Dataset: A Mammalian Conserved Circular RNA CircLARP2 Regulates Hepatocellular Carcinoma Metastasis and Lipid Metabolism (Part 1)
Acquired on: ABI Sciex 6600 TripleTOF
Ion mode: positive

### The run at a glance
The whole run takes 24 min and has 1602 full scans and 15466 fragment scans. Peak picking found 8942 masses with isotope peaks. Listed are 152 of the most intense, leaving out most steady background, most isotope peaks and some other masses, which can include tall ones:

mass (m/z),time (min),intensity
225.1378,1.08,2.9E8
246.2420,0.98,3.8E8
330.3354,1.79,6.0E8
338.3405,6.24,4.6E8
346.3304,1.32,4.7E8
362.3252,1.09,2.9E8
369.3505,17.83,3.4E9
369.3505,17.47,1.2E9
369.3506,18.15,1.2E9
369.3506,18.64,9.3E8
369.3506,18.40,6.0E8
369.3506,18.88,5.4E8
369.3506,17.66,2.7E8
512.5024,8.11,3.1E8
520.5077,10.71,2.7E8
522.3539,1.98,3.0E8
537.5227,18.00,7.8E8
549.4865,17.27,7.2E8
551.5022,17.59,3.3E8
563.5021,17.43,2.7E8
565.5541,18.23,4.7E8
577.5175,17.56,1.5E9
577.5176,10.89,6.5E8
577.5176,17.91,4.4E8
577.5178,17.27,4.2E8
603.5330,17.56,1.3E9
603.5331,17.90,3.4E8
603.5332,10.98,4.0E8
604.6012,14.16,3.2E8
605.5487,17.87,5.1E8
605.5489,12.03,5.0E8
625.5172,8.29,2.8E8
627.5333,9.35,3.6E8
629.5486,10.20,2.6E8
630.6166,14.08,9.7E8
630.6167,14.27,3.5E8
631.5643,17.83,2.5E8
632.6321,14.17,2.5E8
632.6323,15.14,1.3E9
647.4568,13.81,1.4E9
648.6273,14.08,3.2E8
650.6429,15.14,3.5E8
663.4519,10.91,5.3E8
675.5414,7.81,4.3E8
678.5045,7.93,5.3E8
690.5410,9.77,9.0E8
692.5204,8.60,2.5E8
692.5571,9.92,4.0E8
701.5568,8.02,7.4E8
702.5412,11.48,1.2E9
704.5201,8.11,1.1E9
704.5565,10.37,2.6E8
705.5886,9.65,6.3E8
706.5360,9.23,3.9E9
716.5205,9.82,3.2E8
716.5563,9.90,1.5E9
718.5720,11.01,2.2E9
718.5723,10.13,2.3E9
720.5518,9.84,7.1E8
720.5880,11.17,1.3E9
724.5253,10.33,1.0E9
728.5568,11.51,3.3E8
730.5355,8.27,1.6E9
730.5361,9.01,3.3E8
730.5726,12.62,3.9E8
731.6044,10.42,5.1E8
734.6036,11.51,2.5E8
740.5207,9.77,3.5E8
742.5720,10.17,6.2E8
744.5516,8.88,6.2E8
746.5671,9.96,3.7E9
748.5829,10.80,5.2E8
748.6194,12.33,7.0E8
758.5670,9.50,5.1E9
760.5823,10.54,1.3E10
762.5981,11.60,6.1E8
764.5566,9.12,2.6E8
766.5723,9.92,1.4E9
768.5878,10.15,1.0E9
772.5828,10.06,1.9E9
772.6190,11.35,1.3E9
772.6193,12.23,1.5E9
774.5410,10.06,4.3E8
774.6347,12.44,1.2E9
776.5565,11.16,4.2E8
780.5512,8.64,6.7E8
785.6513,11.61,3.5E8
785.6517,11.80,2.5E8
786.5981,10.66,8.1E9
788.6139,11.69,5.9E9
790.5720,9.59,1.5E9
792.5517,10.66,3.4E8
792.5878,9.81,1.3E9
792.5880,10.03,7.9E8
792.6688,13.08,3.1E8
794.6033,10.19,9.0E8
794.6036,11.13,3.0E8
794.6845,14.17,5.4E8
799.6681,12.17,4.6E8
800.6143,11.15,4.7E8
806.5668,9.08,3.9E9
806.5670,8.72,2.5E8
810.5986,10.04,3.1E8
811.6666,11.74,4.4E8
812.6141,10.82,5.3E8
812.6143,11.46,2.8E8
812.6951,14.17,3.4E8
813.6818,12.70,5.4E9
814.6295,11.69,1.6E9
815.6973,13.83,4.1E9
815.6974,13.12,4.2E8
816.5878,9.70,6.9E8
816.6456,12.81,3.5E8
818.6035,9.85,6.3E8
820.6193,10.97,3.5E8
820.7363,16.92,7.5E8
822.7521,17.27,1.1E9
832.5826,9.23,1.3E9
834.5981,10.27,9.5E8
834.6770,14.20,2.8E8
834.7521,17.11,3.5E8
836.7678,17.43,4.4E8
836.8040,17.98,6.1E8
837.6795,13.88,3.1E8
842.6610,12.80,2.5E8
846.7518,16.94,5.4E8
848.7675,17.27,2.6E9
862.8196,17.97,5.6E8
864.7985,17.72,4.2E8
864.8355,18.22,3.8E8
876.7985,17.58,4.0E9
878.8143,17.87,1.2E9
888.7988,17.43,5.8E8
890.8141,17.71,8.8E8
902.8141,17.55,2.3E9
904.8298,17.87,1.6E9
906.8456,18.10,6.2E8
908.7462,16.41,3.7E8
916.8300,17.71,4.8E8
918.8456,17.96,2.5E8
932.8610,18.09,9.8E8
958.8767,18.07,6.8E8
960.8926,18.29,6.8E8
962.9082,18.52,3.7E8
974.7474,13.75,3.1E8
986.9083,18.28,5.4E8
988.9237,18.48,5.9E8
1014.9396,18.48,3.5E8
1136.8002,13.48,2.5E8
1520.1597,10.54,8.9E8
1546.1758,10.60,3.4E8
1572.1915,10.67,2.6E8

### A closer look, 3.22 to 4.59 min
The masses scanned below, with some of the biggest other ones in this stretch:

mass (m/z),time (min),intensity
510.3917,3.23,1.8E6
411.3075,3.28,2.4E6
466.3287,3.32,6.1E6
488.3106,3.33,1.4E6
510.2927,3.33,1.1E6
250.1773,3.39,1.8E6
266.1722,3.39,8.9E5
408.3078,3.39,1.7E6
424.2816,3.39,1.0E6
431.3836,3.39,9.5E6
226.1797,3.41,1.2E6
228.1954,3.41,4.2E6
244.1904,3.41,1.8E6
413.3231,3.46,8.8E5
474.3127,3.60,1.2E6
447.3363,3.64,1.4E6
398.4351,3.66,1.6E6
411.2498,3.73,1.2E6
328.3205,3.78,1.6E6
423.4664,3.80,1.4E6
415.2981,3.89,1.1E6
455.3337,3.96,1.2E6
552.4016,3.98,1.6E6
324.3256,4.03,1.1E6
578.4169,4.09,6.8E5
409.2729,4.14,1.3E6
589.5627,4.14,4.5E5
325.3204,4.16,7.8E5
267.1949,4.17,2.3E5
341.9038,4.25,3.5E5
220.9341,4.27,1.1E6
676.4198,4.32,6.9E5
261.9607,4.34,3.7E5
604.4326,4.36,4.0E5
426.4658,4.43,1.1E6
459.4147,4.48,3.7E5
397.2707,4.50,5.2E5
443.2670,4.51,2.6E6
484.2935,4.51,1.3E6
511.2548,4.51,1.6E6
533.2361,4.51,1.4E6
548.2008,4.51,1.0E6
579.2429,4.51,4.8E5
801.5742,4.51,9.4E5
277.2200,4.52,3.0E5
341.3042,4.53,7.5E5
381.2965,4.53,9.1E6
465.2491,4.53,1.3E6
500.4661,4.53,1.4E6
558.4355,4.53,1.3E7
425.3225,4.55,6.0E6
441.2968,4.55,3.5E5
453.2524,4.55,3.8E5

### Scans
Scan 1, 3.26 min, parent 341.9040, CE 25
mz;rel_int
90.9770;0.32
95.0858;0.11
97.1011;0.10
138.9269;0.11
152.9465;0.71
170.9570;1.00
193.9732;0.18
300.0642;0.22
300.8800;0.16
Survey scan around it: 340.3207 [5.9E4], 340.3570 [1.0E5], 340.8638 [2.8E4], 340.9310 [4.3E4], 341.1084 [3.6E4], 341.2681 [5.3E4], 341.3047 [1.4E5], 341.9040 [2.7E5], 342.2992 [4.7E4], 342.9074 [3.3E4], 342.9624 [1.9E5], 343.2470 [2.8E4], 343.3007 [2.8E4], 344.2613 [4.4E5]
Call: Reads as inorganic or metal-containing ion.

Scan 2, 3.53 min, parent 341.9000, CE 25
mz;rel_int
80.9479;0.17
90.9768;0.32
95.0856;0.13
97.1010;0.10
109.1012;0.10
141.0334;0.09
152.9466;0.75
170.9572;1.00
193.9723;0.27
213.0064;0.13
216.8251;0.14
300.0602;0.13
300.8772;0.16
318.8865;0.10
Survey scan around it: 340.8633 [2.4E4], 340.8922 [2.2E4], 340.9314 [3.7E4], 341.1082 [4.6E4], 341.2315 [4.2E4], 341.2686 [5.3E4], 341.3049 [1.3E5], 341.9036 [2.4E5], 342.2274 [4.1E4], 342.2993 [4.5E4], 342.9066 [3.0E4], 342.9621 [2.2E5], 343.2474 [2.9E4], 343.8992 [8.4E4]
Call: Reads as inorganic or metal-containing ion.

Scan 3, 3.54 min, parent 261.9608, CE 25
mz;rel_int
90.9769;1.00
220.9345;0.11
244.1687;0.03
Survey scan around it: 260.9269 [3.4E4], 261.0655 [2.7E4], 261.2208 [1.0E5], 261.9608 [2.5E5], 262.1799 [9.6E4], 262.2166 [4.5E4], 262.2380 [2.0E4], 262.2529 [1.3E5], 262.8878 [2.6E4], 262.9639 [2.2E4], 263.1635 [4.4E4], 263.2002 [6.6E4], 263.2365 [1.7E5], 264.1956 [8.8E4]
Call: Reads as inorganic or metal-containing ion. The spectrum may be mixed.

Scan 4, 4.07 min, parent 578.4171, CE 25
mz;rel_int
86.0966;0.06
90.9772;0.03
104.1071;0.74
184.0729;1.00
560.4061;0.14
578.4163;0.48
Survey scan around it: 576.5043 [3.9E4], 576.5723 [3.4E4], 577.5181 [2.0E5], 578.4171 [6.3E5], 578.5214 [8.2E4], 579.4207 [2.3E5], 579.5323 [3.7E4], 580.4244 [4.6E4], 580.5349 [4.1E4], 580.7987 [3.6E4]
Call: Fragments are those of a lysophosphatidylcholine. Mass fits LPC 22:1, C30H60NO7P, as [M+H]+. Double-bond position and branching are not determined.
Assigned peaks:
  86.0966 = C5H12N+
  104.1071 = C5H14NO+
  184.0729 = C5H15NO4P+
  560.4061 = C30H59NO6P+ (H2O lost)
  578.4163 = C30H61NO7P+ (precursor)

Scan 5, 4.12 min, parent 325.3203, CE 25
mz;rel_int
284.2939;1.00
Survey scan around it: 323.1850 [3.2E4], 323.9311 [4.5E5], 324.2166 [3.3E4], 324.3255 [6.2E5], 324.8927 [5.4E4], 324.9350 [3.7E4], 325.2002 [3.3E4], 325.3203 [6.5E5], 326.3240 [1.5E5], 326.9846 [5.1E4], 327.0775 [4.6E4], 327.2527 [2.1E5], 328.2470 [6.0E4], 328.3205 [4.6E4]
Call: Composition C20H41N2O+; not identified further.
Assigned peaks:
  284.2939 = C18H38NO+ (C2H3N lost)

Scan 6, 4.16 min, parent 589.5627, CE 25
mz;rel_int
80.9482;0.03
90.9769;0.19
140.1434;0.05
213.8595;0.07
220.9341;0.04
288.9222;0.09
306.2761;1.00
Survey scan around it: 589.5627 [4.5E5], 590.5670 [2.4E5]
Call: Composition C36H74N2NaO2+; not identified further. This ion alone may not settle the call.
Assigned peaks:
  140.1434 = C9H18N+
  306.2761 = C18H37NNaO+

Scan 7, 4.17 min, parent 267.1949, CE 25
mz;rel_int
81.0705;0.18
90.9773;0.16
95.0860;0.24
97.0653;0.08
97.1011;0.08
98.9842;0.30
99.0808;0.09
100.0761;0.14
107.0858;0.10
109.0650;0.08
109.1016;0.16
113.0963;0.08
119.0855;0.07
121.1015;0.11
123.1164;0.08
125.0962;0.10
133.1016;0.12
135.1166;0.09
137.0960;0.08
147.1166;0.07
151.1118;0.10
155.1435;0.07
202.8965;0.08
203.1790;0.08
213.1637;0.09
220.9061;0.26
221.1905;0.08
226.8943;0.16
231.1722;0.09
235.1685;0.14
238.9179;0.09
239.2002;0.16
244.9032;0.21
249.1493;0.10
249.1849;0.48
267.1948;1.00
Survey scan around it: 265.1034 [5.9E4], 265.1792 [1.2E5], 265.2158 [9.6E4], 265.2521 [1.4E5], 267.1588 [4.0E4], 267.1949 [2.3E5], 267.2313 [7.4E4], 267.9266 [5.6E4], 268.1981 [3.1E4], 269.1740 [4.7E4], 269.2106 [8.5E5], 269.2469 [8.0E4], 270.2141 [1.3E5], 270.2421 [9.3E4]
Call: Composition C16H27O3+; not identified further.
Assigned peaks:
  81.0705 = C6H9+
  95.0860 = C7H11+
  97.0653 = C6H9O+
  97.1011 = C7H13+
  99.0808 = C6H11O+
  107.0858 = C8H11+
  109.0650 = C7H9O+
  109.1016 = C8H13+
  113.0963 = C7H13O+
  119.0855 = C9H11+
  121.1015 = C9H13+
  123.1164 = C9H15+
  125.0962 = C8H13O+
  133.1016 = C10H13+
  135.1166 = C10H15+
  137.0960 = C9H13O+
  147.1166 = C11H15+
  151.1118 = C10H15O+
  155.1435 = C10H19O+
  203.1790 = C15H23+ (CH2O2 + H2O lost)
  213.1637 = C16H21+ (3 H2O lost)
  221.1905 = C15H25O+ (CH2O2 lost)
  235.1685 = C15H23O2+ (CH4O lost)
  239.2002 = C15H27O2+ (CO lost)
  249.1849 = C16H25O2+ (H2O lost)
  267.1948 = C16H27O3+ (precursor)

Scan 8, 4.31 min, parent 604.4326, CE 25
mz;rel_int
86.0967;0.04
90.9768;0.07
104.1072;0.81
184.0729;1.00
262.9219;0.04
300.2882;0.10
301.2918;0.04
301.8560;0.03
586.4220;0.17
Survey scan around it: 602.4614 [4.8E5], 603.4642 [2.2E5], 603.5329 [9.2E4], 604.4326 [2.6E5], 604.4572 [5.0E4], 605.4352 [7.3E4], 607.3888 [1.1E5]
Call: Level 3: LPC 24:2 | C32H62NO7P | [M+H]+.
Assigned peaks:
  104.1072 = C5H14NO+
  184.0729 = C5H15NO4P+
  586.4220 = C32H61NO6P+ (H2O lost)

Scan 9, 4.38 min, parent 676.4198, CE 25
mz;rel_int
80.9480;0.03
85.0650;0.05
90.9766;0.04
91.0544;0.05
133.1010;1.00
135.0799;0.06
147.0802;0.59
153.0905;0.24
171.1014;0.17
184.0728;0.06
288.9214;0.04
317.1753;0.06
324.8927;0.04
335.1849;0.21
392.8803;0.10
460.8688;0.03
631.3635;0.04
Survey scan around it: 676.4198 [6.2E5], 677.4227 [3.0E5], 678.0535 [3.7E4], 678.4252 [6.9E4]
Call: By mass alone: 171.1014 C9H15O3+, 133.1010 C10H13+, 85.0650 C5H9O+. No formula scored well. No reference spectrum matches.

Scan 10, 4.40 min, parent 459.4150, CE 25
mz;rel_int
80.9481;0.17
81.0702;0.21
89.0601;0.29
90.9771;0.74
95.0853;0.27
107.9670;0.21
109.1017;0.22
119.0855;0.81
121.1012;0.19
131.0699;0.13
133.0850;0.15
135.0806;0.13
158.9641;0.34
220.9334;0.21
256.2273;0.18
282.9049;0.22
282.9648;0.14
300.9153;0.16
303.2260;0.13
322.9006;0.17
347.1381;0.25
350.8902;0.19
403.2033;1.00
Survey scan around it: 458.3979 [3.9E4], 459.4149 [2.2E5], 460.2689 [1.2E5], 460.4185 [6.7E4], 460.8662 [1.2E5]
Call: By mass alone: 135.0806 C9H11O+, 131.0699 C6H11O3+, 121.1012 C9H13+, 119.0855 C9H11+, 109.1017 C8H13+, 95.0853 C7H11+, 89.0601 C4H9O2+, 81.0702 C6H9+. No formula scored well. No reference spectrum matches.

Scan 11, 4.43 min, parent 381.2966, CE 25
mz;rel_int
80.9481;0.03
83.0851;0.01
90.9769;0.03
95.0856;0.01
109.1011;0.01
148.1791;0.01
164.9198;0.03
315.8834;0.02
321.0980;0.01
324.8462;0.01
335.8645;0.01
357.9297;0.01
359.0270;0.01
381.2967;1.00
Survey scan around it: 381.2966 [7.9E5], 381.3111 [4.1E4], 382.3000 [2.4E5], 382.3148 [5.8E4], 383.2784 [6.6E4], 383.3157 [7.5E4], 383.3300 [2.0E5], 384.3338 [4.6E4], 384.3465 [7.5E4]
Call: Best ion formula, uncertain: C21H42NaO4+.

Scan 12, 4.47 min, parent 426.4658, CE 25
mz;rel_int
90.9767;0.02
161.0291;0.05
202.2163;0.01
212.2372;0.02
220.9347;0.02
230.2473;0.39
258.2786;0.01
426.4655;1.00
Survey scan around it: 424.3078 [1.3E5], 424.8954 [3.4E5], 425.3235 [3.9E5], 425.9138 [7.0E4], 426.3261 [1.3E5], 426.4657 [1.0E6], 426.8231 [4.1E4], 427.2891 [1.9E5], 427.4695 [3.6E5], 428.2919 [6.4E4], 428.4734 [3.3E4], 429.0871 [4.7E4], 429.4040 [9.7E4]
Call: Best ion formula, uncertain: C28H60NO+.
Assigned peaks:
  212.2372 = C14H30N+
  230.2473 = C14H32NO+
  426.4655 = C28H60NO+ (precursor)
Chance of each structure for C28H59NO [M+H]+:
  N-tetradecyltetradecan-1-amine oxide, CCCCCCCCCCCCCC[NH+]([O-])CCCCCCCCCCCCCC: 0.44
  none of these: 0.56

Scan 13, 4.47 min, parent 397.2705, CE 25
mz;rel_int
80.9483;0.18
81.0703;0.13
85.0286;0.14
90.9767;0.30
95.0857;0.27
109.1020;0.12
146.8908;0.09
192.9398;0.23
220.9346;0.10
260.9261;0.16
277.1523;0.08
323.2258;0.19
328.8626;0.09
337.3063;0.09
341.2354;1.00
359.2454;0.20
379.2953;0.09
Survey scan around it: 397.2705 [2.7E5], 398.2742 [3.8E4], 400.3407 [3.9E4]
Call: By mass alone: 95.0857 C7H11+, 85.0286 C4H5O2+, 81.0703 C6H9+. No formula scored well. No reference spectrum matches.

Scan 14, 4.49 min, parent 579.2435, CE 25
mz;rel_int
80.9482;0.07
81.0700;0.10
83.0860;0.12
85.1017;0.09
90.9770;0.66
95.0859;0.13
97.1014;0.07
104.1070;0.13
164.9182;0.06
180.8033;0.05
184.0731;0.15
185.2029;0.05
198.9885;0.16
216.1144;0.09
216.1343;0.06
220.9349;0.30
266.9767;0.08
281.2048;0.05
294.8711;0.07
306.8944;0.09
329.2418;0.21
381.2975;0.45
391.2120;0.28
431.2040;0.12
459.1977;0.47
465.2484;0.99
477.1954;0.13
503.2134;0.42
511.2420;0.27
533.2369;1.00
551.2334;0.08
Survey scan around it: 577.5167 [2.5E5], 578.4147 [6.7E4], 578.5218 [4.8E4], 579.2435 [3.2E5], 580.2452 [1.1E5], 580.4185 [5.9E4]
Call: By mass alone: 104.1070 C5H14NO+, 97.1014 C7H13+, 95.0859 C7H11+, 85.1017 C6H13+, 83.0860 C6H11+, 81.0700 C6H9+. No formula scored well. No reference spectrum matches.

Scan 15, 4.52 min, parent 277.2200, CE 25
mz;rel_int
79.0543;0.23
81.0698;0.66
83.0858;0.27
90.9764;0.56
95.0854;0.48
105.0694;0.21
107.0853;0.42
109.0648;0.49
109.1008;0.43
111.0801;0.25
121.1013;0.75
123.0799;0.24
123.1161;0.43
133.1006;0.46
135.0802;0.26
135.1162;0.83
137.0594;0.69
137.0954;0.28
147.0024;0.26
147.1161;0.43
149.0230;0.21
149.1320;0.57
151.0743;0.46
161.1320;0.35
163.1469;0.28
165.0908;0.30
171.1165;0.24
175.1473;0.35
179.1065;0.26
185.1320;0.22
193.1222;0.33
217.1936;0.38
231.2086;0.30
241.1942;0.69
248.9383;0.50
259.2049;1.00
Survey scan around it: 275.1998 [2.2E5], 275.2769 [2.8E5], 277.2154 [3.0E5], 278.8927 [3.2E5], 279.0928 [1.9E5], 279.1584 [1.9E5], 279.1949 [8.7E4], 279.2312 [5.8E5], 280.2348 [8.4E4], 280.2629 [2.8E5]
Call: No formula scored well. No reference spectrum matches.

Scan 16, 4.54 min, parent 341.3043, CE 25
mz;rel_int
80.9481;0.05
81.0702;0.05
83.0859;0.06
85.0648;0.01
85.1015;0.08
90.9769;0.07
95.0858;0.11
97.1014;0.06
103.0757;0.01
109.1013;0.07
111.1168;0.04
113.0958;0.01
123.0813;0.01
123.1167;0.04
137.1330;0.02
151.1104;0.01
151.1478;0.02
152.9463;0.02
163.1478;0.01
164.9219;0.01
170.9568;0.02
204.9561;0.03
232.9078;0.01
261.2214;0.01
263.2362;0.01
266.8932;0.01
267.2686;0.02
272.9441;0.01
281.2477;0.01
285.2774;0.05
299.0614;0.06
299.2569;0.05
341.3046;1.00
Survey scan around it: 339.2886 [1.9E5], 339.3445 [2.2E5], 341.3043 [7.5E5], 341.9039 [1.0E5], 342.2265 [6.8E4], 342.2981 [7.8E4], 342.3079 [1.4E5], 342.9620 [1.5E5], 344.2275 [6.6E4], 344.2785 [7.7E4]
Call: Likely the lipid MG 18:0 (C21H42O4, [M+H-H2O]+).
Assigned peaks:
  81.0702 = C6H9+
  83.0859 = C6H11+
  85.0648 = C5H9O+
  85.1015 = C6H13+
  95.0858 = C7H11+
  97.1014 = C7H13+
  103.0757 = C5H11O2+
  109.1013 = C8H13+
  111.1168 = C8H15+
  113.0958 = C7H13O+
  123.0813 = C8H11O+
  123.1167 = C9H15+
  137.1330 = C10H17+
  151.1478 = C11H19+
  163.1478 = C12H19+
  261.2214 = C18H29O+
  263.2362 = C18H31O+
  267.2686 = C18H35O+ (C3H6O2 lost)
  281.2477 = C18H33O2+ (C3H8O lost)
  341.3046 = C21H41O3+ (precursor)

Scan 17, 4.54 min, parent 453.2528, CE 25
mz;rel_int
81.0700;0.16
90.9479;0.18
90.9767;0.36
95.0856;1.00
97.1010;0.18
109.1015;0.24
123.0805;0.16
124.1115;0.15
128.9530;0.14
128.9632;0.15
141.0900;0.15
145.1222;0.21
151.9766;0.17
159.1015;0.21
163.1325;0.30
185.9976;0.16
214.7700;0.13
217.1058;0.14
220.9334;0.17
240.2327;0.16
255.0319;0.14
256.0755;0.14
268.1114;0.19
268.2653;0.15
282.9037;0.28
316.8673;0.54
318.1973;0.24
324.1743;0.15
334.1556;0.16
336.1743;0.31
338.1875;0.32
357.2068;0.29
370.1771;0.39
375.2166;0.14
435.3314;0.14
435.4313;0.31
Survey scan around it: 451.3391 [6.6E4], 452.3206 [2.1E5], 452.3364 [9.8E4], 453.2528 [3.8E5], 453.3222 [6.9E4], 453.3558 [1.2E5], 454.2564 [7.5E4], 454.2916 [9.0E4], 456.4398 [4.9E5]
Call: By mass alone: 163.1325 C8H19O3+, 159.1015 C8H15O3+, 145.1222 C8H17O2+, 123.0805 C8H11O+, 109.1015 C8H13+, 97.1010 C7H13+, 95.0856 C7H11+, 81.0700 C6H9+. No formula scored well. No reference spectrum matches.

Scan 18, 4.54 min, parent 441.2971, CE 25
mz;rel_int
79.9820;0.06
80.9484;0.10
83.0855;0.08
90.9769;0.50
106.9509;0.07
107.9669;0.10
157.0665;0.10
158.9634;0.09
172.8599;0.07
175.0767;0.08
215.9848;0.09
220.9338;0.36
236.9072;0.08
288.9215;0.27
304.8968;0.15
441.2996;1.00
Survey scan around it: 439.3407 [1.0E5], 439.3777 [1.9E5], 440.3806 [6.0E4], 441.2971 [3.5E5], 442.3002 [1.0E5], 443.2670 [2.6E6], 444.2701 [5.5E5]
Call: Composition C26H42NaO4+; not identified further. This ion alone may not settle the call. Much of the strong signal is not assigned to this ion.

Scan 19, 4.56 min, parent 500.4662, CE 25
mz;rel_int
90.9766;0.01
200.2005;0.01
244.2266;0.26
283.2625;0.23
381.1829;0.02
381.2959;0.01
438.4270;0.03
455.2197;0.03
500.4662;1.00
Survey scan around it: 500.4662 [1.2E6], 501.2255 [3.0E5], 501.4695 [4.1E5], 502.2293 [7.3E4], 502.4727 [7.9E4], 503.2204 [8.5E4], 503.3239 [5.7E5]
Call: C30H62NO4+; most likely C30H61NO4 as [M+H]+. No structure assigned.
Assigned peaks:
  200.2005 = C12H26NO+
  244.2266 = C14H30NO2+
  283.2625 = C18H35O2+
  500.4662 = C30H62NO4+ (precursor)
Chance of each structure for C30H61NO4 [M+H]+:
  CCCCCCCCCCCCCCCC(=O)OCCN(CCCCCCCC)CCOCCO (in silico): 0.20
  none of these: 0.80

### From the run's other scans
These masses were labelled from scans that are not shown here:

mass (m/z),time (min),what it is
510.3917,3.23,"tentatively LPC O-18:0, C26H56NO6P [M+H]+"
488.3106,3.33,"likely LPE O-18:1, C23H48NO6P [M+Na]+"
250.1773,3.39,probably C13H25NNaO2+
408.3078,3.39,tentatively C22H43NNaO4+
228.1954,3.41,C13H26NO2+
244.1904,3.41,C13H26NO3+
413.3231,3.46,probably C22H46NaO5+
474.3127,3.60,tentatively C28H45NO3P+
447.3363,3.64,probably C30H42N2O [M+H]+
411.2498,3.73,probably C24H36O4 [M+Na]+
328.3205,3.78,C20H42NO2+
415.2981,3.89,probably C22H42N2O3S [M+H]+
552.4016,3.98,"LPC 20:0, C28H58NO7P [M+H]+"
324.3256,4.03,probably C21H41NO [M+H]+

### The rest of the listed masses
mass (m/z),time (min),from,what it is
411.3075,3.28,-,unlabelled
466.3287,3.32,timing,probably [M+H]+ of the molecule that gives 488.3106 (likely LPE O-18:1)
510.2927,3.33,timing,probably [M+2Na-H]+ of the molecule that gives 488.3106 (likely LPE O-18:1)
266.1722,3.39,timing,probably [M+Na]+ of the molecule that gives 244.1904 (C13H25NO3)
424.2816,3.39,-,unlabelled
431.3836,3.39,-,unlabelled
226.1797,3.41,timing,probably [M+H-H2O]+ of the molecule that gives 244.1904 (C13H25NO3)
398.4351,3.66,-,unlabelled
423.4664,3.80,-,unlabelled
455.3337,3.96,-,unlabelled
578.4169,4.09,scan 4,"LPC 22:1, C30H60NO7P [M+H]+"
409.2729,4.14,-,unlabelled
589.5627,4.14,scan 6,probably C36H74N2NaO2+
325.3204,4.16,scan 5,C20H41N2O+
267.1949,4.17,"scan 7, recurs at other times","C16H27O3+ (perhaps background, or a peak's tail)"
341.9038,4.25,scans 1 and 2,probably an inorganic or metal-containing ion
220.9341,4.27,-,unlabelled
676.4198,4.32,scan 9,unlabelled
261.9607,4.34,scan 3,probably an inorganic or metal-containing ion
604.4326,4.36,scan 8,"LPC 24:2, C32H62NO7P [M+H]+"
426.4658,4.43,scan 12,tentatively C28H60NO+
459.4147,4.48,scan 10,unlabelled
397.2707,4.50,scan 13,unlabelled
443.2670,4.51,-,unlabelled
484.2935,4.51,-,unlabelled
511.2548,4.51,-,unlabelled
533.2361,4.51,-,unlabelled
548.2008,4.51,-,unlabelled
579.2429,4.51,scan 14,unlabelled
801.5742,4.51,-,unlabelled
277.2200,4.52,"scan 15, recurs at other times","unlabelled (perhaps background, or a peak's tail)"
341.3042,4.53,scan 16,"likely MG 18:0, C21H42O4 [M+H-H2O]+"
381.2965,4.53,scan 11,tentatively C21H42NaO4+
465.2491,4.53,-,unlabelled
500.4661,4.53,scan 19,probably C30H61NO4 [M+H]+
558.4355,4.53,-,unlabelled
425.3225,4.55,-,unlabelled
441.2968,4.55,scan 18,probably C26H42NaO4+ (the spectrum may be mixed)
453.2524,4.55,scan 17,unlabelled

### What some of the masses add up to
- At 3.33 min, 3 masses probably come from one molecule, likely LPE O-18:1 (C23H48NO6P): 488.3106 [M+Na]+, 466.3287 [M+H]+ and 510.2927 [M+2Na-H]+.
- At 3.41 min, 3 masses probably come from one molecule, C13H25NO3: 244.1904 [M+H]+, 266.1722 [M+Na]+ and 226.1797 [M+H-H2O]+.